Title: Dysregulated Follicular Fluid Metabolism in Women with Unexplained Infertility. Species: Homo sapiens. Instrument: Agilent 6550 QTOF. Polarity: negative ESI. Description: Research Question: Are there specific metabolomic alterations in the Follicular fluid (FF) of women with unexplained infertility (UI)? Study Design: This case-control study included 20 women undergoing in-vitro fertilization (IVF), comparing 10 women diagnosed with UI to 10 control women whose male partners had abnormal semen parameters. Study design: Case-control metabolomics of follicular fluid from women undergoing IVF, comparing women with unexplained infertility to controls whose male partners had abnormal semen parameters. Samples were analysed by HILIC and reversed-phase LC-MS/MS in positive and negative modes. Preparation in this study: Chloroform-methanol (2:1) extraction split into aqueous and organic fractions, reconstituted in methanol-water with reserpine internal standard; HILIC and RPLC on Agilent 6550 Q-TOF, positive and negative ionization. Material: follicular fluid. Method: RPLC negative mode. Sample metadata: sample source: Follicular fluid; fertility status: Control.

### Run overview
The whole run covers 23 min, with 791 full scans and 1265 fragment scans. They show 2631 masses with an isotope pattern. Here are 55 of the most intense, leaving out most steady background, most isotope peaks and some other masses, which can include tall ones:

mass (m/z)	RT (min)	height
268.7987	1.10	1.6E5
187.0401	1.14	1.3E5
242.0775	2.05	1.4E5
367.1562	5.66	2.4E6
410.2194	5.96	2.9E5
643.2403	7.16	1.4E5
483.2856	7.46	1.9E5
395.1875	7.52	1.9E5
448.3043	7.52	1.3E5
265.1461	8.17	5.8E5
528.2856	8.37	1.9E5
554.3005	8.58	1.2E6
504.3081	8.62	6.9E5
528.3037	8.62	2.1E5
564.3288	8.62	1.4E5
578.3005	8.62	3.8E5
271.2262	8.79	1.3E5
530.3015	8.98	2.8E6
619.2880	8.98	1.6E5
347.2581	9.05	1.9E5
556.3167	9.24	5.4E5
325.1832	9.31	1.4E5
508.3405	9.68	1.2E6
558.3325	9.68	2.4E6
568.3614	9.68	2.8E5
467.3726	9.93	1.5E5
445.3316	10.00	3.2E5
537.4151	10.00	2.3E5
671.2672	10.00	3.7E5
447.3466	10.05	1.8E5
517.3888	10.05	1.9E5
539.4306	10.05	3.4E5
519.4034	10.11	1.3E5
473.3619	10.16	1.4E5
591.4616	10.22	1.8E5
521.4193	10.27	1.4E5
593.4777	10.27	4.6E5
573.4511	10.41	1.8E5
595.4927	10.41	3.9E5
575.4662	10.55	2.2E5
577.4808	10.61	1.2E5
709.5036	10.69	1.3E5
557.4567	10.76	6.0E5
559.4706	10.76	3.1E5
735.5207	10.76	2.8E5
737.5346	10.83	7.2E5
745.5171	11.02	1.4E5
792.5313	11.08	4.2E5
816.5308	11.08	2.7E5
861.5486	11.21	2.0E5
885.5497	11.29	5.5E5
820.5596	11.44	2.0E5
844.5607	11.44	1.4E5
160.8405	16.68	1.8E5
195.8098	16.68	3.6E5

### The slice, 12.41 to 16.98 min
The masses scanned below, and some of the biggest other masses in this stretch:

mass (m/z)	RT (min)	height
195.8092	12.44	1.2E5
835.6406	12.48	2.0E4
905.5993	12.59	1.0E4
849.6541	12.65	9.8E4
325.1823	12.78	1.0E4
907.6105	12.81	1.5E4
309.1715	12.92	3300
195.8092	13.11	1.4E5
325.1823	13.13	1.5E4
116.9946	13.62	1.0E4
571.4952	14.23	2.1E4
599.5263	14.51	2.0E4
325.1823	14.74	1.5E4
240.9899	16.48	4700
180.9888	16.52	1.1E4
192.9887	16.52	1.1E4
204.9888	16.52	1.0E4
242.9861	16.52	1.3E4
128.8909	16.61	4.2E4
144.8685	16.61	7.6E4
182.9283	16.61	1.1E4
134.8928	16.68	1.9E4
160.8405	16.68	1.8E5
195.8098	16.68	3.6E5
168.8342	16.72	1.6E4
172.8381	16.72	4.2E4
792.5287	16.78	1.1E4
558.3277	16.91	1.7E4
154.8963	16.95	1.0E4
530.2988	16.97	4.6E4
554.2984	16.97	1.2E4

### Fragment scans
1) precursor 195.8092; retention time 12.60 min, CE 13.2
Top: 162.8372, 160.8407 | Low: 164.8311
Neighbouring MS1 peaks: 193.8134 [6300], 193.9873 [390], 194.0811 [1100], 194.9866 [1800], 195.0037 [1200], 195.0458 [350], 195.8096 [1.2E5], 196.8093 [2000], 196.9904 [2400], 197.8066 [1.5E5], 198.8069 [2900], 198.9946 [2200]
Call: Likely inorganic or metal-containing ion. Estimated probability 0.80.

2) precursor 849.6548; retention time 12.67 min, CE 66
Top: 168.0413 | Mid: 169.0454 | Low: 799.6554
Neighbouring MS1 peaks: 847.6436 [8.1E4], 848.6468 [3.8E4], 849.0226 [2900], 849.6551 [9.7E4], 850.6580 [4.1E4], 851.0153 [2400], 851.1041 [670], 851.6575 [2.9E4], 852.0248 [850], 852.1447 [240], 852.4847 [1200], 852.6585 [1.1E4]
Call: Tentatively the lipid SM 42:1;O2 (C47H95N2O6P, [M+Cl]-). Estimated probability 0.54.

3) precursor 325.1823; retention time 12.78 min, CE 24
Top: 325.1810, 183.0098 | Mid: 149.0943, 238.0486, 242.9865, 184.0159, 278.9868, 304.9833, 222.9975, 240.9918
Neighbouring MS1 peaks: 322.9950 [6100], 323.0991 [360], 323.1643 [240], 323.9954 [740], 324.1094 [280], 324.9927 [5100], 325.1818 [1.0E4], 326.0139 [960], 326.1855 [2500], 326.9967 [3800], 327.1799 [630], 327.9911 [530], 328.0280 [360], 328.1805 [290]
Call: Best ion formula, uncertain: C18H29O3S-.

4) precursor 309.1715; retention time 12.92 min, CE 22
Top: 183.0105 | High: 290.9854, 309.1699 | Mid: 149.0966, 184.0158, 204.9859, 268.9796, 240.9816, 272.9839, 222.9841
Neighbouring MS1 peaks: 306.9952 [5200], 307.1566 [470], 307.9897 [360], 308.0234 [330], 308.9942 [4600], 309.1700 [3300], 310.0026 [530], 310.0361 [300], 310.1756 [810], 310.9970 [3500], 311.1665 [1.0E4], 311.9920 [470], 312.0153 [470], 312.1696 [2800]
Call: Small ions: 149.0966 C10H13O-. The spectrum may be mixed.

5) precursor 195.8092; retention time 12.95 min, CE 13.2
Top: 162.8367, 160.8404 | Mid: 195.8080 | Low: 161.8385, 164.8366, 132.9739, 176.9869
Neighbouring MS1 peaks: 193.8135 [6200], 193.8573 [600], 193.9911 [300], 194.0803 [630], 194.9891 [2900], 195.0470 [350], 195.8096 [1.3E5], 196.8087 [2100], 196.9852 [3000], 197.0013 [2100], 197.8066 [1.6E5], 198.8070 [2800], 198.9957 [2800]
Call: Likely inorganic or metal-containing ion. Estimated probability 0.80.

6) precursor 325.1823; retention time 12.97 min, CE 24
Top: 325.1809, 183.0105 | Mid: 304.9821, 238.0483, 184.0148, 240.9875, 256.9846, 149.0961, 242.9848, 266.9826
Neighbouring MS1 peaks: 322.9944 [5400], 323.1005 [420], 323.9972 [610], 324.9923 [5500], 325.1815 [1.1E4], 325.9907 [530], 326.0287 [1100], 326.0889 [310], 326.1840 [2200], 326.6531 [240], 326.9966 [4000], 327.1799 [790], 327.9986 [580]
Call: Best ion formula, uncertain: C18H29O3S-.

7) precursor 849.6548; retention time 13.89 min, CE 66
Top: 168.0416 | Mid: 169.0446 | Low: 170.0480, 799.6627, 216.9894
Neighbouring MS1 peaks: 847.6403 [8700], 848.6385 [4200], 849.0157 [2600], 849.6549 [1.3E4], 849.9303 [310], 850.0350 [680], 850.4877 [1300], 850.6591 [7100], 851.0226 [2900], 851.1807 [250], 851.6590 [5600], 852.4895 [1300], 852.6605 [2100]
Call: Tentatively the lipid SM 42:1;O2 (C47H95N2O6P, [M+Cl]-). Estimated probability 0.52.

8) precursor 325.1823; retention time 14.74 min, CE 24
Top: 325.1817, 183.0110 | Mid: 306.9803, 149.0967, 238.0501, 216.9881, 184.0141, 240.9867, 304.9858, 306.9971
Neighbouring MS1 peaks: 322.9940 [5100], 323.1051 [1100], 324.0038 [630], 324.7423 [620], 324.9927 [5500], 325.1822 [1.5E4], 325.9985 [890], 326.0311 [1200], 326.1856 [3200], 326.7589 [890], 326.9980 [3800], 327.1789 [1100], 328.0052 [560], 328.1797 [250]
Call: Likely formula C18H30O3S ([M-H]-, ion C18H29O3S-). Estimated probability 0.93. Class: Benzene and substituted derivatives.
Peak formulas, by exact mass:
- 149.0967 C10H13O-
- 183.0110 C8H7O3S-
- 325.1817 precursor

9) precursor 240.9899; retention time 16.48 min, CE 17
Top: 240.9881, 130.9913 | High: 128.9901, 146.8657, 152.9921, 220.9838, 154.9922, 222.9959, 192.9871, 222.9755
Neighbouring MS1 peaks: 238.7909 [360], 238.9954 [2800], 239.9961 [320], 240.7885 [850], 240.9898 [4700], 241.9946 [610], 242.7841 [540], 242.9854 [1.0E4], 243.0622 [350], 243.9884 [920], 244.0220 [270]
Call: Neutral losses: HF to 220.9838, CH4S to 192.9871.

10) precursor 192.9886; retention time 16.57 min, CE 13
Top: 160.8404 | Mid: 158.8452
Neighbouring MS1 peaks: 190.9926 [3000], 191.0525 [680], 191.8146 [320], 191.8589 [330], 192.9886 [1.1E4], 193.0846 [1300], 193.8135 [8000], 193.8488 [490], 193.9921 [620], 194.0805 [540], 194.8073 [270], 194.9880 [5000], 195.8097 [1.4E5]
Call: Likely inorganic or metal-containing ion. Estimated probability 0.80.

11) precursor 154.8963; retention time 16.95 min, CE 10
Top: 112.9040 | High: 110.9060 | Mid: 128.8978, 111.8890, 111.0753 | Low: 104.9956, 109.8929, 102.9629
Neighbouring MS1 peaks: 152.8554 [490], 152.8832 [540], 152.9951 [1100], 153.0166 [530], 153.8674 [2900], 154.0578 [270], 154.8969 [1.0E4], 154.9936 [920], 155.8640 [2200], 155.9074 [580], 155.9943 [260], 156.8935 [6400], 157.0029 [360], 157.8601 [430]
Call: Likely inorganic or metal-containing ion. Estimated probability 0.80.

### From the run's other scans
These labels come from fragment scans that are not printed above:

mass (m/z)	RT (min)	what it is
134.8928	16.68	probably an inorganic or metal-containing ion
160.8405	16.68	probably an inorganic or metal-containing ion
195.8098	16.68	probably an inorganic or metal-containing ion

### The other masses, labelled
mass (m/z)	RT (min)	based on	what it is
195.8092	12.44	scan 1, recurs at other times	probably an inorganic or metal-containing ion (perhaps background, or a peak's tail)
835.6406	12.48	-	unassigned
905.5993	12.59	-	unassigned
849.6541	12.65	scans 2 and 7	tentatively SM 42:1;O2, C47H95N2O6P [M+Cl]-
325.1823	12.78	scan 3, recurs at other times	tentatively C18H29O3S- (perhaps background, or a peak's tail)
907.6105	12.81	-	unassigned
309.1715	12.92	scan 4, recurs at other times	unassigned (perhaps background, or a peak's tail)
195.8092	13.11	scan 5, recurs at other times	probably an inorganic or metal-containing ion (perhaps background, or a peak's tail)
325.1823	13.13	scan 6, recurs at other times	tentatively C18H29O3S- (perhaps background, or a peak's tail)
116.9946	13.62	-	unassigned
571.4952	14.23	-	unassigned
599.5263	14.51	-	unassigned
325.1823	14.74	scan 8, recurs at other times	probably C18H30O3S [M-H]- (perhaps background, or a peak's tail)
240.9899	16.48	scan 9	unassigned
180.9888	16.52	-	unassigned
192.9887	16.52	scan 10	probably an inorganic or metal-containing ion
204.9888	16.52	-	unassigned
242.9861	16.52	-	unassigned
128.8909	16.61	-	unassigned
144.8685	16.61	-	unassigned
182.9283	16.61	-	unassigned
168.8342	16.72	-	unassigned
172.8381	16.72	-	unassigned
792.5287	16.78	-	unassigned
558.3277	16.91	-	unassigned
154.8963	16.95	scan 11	probably an inorganic or metal-containing ion
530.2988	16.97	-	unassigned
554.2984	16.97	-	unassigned